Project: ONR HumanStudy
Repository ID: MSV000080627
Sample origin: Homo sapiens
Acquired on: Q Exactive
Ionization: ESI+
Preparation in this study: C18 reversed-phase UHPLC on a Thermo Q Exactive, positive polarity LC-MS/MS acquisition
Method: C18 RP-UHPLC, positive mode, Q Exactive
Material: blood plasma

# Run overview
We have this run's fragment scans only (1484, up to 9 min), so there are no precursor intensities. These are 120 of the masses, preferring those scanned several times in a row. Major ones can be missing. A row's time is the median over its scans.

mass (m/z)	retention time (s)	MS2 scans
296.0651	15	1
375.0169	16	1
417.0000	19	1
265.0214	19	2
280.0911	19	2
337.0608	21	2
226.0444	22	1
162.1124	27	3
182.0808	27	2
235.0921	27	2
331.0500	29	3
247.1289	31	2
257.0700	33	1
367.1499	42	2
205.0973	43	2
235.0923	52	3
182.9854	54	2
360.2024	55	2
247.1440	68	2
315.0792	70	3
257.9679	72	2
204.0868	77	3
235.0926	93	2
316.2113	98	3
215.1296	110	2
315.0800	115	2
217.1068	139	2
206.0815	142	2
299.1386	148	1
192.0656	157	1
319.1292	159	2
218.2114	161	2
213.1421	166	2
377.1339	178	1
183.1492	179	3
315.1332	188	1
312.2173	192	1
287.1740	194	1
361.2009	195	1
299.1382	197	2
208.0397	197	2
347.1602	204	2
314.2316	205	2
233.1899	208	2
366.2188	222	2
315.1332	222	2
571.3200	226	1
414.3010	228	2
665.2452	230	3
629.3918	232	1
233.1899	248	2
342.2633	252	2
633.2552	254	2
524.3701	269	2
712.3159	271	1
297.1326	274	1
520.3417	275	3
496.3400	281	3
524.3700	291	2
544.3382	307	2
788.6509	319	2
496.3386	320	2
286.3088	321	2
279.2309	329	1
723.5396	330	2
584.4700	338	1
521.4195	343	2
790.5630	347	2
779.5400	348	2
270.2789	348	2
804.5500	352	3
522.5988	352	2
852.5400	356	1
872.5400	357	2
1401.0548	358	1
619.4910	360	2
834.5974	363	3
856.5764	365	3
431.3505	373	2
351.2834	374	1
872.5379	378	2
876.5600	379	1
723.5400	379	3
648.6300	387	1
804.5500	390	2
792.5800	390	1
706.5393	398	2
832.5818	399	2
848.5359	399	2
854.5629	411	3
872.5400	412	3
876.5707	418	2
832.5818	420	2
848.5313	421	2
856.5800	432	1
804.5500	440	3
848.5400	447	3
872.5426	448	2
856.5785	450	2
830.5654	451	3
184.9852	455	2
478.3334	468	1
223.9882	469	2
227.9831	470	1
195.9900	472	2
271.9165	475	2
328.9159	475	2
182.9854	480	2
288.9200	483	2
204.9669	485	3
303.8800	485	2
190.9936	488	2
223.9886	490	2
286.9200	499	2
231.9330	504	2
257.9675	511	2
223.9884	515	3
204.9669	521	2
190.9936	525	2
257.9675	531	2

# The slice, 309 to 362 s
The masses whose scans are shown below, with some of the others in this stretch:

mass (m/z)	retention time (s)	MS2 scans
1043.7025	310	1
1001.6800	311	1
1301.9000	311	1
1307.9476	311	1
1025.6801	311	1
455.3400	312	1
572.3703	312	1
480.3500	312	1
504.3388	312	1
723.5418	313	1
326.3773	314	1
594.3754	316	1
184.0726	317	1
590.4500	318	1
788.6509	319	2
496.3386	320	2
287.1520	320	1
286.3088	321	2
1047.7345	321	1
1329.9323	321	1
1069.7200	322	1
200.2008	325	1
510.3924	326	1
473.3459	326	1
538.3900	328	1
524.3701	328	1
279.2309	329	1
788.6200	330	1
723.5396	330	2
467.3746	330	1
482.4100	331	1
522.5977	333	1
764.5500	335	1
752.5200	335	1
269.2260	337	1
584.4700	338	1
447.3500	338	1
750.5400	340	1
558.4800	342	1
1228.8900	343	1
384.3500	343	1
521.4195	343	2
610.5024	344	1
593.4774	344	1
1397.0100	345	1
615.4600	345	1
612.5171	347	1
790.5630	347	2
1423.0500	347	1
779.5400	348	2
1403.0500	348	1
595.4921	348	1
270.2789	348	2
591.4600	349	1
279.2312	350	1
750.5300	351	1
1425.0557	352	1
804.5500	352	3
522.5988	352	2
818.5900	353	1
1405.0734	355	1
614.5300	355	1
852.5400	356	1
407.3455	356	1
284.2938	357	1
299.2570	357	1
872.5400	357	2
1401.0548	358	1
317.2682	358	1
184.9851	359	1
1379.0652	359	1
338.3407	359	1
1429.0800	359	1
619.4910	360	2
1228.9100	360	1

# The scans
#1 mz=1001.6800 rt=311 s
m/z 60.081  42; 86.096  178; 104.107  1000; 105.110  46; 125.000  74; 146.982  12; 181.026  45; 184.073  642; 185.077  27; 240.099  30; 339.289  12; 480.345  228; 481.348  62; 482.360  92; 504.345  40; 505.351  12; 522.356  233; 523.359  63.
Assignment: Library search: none. Formula: undetermined. By mass alone: 104.107 C5H14NO+, 86.096 C5H12N+.

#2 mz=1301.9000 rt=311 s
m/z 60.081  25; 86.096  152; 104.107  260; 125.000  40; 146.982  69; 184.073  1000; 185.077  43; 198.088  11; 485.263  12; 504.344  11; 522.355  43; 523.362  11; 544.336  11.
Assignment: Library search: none. Formula: undetermined. By mass alone: 104.107 C5H14NO+, 86.096 C5H12N+.

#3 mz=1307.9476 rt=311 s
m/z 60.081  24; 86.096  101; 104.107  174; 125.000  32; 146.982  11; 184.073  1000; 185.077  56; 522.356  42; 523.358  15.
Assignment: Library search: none. Formula: undetermined. By mass alone: 104.107 C5H14NO+, 86.096 C5H12N+.

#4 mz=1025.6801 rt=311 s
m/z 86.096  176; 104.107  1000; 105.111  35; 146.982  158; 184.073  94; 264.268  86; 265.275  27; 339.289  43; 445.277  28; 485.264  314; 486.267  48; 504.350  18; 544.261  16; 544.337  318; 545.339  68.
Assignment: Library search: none. Formula: undetermined. By mass alone: 104.107 C5H14NO+, 86.096 C5H12N+.

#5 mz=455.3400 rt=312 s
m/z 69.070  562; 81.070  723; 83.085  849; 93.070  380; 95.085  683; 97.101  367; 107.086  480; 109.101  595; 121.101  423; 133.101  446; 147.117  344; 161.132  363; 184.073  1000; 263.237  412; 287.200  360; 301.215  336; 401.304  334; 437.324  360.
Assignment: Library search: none. Formula: undetermined. By mass alone: 161.132 C12H17+, 147.117 C11H15+, 133.101 C10H13+, 121.101 C9H13+, 109.101 C8H13+, 107.086 C8H11+, 97.101 C7H13+, 95.085 C7H11+, 93.070 C7H9+, 83.085 C6H11+, 81.070 C6H9+, 69.070 C5H9+.

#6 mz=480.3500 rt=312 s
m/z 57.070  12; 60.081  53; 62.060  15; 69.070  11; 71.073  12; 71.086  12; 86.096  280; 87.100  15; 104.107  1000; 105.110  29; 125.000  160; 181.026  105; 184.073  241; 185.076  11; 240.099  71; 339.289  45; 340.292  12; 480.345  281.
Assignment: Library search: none. Formula: undetermined. By mass alone: 104.107 C5H14NO+, 86.096 C5H12N+, 60.081 C3H10N+.

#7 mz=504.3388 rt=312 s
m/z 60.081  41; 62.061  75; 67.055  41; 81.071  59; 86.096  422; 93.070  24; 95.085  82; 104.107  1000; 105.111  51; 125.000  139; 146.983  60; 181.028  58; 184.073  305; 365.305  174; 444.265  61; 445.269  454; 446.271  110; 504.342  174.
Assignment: Tentatively the lipid LPC O-16:0 (C24H52NO6P, [M+Na]+). Estimated probability 0.60.
Assigned peaks: 60.081 C3H10N+; 62.061 C2H8NO+; 67.055 C5H7+; 81.071 C6H9+; 86.096 C5H12N+; 95.085 C7H11+; 104.107 C5H14NO+; 146.983 C4H4O4P+; 445.269 C21H43NaO6P+ (loss of C3H9N); 504.342 C24H52NNaO6P+ precursor

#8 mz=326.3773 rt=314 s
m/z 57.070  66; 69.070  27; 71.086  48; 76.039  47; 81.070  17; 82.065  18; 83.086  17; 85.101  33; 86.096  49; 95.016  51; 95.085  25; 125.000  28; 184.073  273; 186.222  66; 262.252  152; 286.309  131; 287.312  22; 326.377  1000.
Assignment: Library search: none. Formula: undetermined. By mass alone: 95.085 C7H11+, 86.096 C5H12N+, 85.101 C6H13+, 83.086 C6H11+, 82.065 C5H8N+, 81.070 C6H9+, 76.039 C2H6NO2+, 71.086 C5H11+, 69.070 C5H9+, 57.070 C4H9+.

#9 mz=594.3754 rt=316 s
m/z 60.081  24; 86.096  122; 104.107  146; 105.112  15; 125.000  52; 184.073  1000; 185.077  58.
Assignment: Tentatively the lipid PC 21:1;O (C29H56NO9P, [M+H]+). Estimated probability 0.54.
Assigned peaks: 86.096 C5H12N+; 104.107 C5H14NO+; 125.000 C2H6O4P+; 184.073 C5H15NO4P+

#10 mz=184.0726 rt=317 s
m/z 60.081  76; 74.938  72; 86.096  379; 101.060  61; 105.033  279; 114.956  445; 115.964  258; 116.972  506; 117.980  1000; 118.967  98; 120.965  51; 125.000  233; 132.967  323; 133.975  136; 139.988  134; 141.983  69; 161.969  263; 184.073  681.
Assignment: Tentative composition C5H15NO4P+. May be an in-source fragment. Much of the strong signal is not assigned to this ion.

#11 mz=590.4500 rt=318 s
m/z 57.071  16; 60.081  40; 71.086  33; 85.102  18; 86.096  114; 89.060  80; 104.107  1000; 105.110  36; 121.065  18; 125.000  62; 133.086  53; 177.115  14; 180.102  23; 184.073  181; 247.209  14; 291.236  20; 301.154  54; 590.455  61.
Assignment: Tentatively the lipid LPC O-24:2 (C32H64NO6P, [M+H]+). Estimated probability 0.64.
Assigned peaks: 60.081 C3H10N+; 86.096 C5H12N+; 104.107 C5H14NO+; 125.000 C2H6O4P+; 184.073 C5H15NO4P+; 590.455 C32H65NO6P+ precursor

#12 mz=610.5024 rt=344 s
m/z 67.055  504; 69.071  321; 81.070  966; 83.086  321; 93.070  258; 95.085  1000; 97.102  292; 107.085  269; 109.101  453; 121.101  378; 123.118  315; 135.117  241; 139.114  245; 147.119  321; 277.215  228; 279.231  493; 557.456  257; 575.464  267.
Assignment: Tentatively the lipid FA 36:4;O4 (C36H64O6, [M+NH4]+). Estimated probability 0.52.
Assigned peaks: 67.055 C5H7+; 69.071 C5H9+; 81.070 C6H9+; 83.086 C6H11+; 93.070 C7H9+; 95.085 C7H11+; 97.102 C7H13+; 107.085 C8H11+; 109.101 C8H13+; 121.101 C9H13+; 135.117 C10H15+; 277.215 C18H29O2+; 279.231 C18H31O2+; 557.456 C36H61O4+ (loss of 2 H2O + NH3); 575.464 C36H63O5+ (loss of H2O + NH3)

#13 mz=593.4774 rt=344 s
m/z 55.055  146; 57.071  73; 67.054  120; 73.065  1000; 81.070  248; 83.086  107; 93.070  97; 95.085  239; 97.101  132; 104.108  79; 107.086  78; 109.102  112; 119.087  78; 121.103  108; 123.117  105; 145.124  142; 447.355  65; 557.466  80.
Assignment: Elutes with scan 12, and together they fit one molecule, C36H64O6, as [M+NH4]+ there and [M+H]+ here. The ion is then C36H65O6+.
Assigned peaks: 55.055 C4H7+; 57.071 C4H9+; 67.054 C5H7+; 73.065 C4H9O+; 81.070 C6H9+; 83.086 C6H11+; 93.070 C7H9+; 95.085 C7H11+; 97.101 C7H13+; 107.086 C8H11+; 123.117 C9H15+

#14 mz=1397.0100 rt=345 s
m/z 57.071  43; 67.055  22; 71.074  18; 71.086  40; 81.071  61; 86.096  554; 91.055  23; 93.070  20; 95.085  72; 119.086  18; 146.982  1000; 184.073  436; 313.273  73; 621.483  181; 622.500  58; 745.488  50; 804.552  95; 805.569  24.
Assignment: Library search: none. Formula: undetermined. By mass alone: 95.085 C7H11+, 86.096 C5H12N+, 81.071 C6H9+.

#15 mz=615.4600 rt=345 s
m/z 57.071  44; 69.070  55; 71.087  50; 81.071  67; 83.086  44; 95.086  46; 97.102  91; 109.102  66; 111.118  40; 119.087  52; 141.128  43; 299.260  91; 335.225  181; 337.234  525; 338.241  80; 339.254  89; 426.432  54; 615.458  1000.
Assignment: Appears at about the same time as scan 12, and together they fit one molecule, C36H64O6, as [M+NH4]+ there and [M+Na]+ here. That would make the ion C36H64NaO6+.
Assigned peaks: 57.071 C4H9+; 69.070 C5H9+; 71.087 C5H11+; 81.071 C6H9+; 83.086 C6H11+; 95.086 C7H11+; 97.102 C7H13+; 109.102 C8H13+; 141.128 C9H17O+; 299.260 C18H35O3+; 337.234 C18H34NaO4+; 339.254 C20H35O4+; 615.458 C36H64NaO6+ precursor

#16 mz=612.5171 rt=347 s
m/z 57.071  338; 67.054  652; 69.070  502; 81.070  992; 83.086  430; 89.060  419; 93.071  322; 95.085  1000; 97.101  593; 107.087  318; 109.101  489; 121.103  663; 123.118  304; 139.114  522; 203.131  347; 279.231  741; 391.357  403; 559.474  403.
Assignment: Tentative composition C36H70NO6+. Estimated probability 0.82.
Assigned peaks: 57.071 C4H9+; 67.054 C5H7+; 69.070 C5H9+; 81.070 C6H9+; 83.086 C6H11+; 93.071 C7H9+; 95.085 C7H11+; 97.101 C7H13+; 109.101 C8H13+; 203.131 C13H17NO+•; 279.231 C18H31O2+; 391.357 C26H47O2+; 559.474 C36H63O4+ (loss of 2 H2O + NH3)

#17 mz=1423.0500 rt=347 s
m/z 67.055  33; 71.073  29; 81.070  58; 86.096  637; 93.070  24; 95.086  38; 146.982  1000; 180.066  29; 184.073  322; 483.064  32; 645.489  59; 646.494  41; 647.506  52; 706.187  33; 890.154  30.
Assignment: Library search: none. Formula: undetermined. By mass alone: 86.096 C5H12N+, 81.070 C6H9+.

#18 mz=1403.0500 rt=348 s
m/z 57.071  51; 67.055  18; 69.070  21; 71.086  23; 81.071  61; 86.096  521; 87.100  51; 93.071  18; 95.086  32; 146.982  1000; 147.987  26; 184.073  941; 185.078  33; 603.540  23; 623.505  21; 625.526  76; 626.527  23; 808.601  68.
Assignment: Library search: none. Formula: undetermined. By mass alone: 86.096 C5H12N+, 81.071 C6H9+, 57.071 C4H9+.

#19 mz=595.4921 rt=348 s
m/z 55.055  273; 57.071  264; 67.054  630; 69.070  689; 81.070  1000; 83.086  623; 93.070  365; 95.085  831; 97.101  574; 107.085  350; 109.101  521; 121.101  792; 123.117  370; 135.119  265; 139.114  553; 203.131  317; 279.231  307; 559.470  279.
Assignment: C36H67O6+; most likely C36H66O6 as [M+H]+. No structure assigned. Estimated probability 0.85.
Assigned peaks: 55.055 C4H7+; 57.071 C4H9+; 67.054 C5H7+; 69.070 C5H9+; 81.070 C6H9+; 83.086 C6H11+; 93.070 C7H9+; 95.085 C7H11+; 97.101 C7H13+; 107.085 C8H11+; 109.101 C8H13+; 121.101 C9H13+; 123.117 C9H15+; 279.231 C18H31O2+; 559.470 C36H63O4+ (loss of 2 H2O)

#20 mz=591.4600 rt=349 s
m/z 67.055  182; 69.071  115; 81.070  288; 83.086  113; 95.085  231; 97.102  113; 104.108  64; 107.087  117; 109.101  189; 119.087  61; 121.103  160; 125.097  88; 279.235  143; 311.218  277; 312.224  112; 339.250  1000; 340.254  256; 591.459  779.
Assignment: Tentative composition C36H63O6+. A better scan would help confirm this.

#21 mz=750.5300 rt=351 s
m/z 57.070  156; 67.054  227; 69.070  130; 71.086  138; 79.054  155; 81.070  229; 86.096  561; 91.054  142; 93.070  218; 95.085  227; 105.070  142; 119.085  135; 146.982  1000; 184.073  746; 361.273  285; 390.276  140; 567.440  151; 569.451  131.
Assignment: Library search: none. Formula: undetermined. By mass alone: 119.085 C9H11+, 105.070 C8H9+, 95.085 C7H11+, 93.070 C7H9+, 91.054 C7H7+, 86.096 C5H12N+, 81.070 C6H9+, 79.054 C6H7+, 71.086 C5H11+, 69.070 C5H9+, 67.054 C5H7+, 57.070 C4H9+.

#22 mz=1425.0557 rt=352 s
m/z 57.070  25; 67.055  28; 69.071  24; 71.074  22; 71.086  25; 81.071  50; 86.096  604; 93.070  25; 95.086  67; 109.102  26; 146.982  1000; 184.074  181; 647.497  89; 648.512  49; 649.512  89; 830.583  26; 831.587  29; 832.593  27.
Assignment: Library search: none. Formula: undetermined. By mass alone: 95.086 C7H11+, 86.096 C5H12N+, 81.071 C6H9+.

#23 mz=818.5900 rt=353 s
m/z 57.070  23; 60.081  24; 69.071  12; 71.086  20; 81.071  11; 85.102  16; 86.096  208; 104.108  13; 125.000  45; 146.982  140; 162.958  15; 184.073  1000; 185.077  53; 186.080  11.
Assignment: Tentatively the lipid PC 36:2;O2 (C44H84NO10P, [M+H]+). Estimated probability 0.62.
Assigned peaks: 86.096 C5H12N+; 125.000 C2H6O4P+; 184.073 C5H15NO4P+

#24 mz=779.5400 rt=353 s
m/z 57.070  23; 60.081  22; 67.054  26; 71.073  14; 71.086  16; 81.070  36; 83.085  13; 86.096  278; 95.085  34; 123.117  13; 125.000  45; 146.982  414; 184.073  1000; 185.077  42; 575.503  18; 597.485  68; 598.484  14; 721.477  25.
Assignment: The ion is C42H78NNaO8P+. Estimated probability 0.92. Likely class: Glycerophospholipids. The selected precursor is its M+1 isotope peak.

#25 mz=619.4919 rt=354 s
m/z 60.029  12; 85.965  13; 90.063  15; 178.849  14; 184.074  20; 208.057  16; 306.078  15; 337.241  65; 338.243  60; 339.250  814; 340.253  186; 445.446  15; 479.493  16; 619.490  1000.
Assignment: C36H68NaO6+; most likely C18H34O3 as [2M+Na]+. No structure assigned. Estimated probability 0.77. Likely class: Fatty Acyls. Another ion of the same compound would help confirm this.
Assigned peaks: 339.250 C18H36NaO4+; 619.490 C36H68NaO6+ precursor

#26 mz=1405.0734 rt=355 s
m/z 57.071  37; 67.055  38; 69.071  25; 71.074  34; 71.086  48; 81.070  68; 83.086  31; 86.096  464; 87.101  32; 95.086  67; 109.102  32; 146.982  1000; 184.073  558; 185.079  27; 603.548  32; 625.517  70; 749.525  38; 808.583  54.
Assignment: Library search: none. Formula: undetermined. By mass alone: 95.086 C7H11+, 86.096 C5H12N+, 81.070 C6H9+.

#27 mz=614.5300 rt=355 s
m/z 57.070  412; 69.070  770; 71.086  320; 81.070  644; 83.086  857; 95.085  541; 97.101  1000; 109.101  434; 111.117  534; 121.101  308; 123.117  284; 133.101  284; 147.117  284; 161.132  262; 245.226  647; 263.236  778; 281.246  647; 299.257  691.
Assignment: Tentative composition C36H72NO6+. Estimated probability 0.62.
Assigned peaks: 57.070 C4H9+; 69.070 C5H9+; 71.086 C5H11+; 81.070 C6H9+; 83.086 C6H11+; 95.085 C7H11+; 97.101 C7H13+; 109.101 C8H13+; 111.117 C8H15+; 121.101 C9H13+; 123.117 C9H15+; 133.101 C10H13+; 147.117 C11H15+; 161.132 C12H17+; 245.226 C18H29+; 263.236 C18H31O+; 281.246 C18H33O2+; 299.257 C18H35O3+

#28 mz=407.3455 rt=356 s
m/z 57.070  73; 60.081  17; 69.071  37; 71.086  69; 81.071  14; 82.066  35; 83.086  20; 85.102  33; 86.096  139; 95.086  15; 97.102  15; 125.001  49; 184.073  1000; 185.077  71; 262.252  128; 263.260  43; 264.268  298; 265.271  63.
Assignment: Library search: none. Formula: undetermined. By mass alone: 86.096 C5H12N+, 71.086 C5H11+, 57.070 C4H9+.

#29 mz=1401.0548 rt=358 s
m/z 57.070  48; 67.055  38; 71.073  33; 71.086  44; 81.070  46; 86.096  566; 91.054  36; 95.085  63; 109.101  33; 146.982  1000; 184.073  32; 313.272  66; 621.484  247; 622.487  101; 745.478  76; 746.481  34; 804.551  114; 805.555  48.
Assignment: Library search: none. Formula: undetermined. By mass alone: 95.085 C7H11+, 86.096 C5H12N+.

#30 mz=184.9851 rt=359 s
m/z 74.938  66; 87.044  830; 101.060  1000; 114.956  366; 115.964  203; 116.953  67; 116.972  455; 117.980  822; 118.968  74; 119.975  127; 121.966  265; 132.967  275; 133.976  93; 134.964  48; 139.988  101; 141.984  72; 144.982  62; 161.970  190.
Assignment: Reads as inorganic or metal-containing ion. Estimated probability 0.80.

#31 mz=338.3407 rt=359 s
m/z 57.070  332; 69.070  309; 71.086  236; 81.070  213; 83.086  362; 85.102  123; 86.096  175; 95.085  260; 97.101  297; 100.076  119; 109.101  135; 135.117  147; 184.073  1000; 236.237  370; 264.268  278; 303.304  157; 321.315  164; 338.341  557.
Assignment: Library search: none. Formula: undetermined. Losses from the precursor: NH3 to 321.315, H2O + NH3 to 303.304. By mass alone: 135.117 C10H15+, 109.101 C8H13+, 97.101 C7H13+, 95.085 C7H11+, 86.096 C5H12N+, 85.102 C6H13+, 83.086 C6H11+, 81.070 C6H9+, 71.086 C5H11+, 69.070 C5H9+, 57.070 C4H9+.

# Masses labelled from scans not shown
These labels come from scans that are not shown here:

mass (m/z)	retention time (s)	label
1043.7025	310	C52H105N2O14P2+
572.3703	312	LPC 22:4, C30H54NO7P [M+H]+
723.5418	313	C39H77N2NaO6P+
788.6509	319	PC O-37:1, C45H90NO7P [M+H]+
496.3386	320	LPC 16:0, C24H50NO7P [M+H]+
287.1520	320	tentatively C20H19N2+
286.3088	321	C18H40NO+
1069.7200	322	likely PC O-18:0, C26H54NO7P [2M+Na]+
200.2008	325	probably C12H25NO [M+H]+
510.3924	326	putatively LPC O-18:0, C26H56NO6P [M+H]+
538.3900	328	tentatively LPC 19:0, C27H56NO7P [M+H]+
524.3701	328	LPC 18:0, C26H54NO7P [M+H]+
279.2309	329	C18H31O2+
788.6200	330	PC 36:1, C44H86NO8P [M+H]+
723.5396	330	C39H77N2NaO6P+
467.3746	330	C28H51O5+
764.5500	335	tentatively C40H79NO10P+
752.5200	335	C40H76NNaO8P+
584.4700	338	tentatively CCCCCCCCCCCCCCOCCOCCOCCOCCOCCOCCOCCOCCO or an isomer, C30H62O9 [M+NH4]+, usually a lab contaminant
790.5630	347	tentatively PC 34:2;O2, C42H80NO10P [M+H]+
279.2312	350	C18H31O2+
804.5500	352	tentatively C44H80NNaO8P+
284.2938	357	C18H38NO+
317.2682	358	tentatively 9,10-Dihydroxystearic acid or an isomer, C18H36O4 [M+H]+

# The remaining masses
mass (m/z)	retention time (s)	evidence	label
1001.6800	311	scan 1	not assigned
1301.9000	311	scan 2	not assigned
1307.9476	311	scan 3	not assigned
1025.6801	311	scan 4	not assigned
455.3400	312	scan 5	not assigned
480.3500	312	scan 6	not assigned
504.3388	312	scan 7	tentatively LPC O-16:0, C24H52NO6P [M+Na]+
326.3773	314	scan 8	not assigned
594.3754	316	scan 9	tentatively PC 21:1;O, C29H56NO9P [M+H]+
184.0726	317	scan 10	tentatively C5H15NO4P+ (the spectrum may be mixed)
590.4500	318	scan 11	tentatively LPC O-24:2, C32H64NO6P [M+H]+
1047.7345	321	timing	probably [2M+H]+ of the molecule that gives 1069.7200 (likely PC O-18:0)
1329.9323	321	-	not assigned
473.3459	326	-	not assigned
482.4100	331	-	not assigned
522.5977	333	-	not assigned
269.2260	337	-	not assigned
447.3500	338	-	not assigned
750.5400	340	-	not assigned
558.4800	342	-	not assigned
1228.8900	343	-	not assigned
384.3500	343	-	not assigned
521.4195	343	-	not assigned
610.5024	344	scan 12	tentatively FA 36:4;O4, C36H64O6 [M+NH4]+
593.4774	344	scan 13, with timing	probably [M+H]+ of the molecule that gives 610.5024 (tentatively FA 36:4;O4)
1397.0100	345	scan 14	not assigned
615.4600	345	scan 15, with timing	probably [M+Na]+ of the molecule that gives 610.5024 (tentatively FA 36:4;O4)
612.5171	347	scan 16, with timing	probably [M+NH4]+ of the molecule that gives 595.4921 (C36H66O6)
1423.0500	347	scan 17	not assigned
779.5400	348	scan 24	perhaps an isotope peak of C42H78NNaO8P+
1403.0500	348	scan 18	not assigned
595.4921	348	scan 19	probably C36H66O6 [M+H]+
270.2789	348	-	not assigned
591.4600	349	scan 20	tentatively C36H63O6+
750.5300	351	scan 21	not assigned
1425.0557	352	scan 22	not assigned
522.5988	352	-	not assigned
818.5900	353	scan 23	tentatively PC 36:2;O2, C44H84NO10P [M+H]+
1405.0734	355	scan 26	not assigned
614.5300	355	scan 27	tentatively C36H72NO6+
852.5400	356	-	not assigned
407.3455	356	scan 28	not assigned
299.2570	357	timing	probably [M+H-H2O]+ of the molecule that gives 317.2682 (tentatively 9,10-Dihydroxystearic acid or an isomer)
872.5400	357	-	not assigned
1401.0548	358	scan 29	not assigned
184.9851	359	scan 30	probably an inorganic or metal-containing ion
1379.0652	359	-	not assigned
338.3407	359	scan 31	not assigned
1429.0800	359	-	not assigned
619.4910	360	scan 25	probably C18H34O3 [2M+Na]+
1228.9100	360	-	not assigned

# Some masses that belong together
- At 322 s, 2 masses probably come from one molecule, likely PC O-18:0 (C26H54NO7P): 1069.7200 [2M+Na]+ and 1047.7345 [2M+H]+.
- At 344 s, 3 masses probably come from one molecule, tentatively FA 36:4;O4 (C36H64O6): 610.5024 [M+NH4]+, 593.4774 [M+H]+ and 615.4600 [M+Na]+.
- At 348 s, 2 masses probably come from one molecule, C36H66O6: 595.4921 [M+H]+ and 612.5171 [M+NH4]+.
- At 358 s, 2 masses probably come from one molecule, tentatively 9,10-Dihydroxystearic acid or an isomer (C18H36O4): 317.2682 [M+H]+ and 299.2570 [M+H-H2O]+.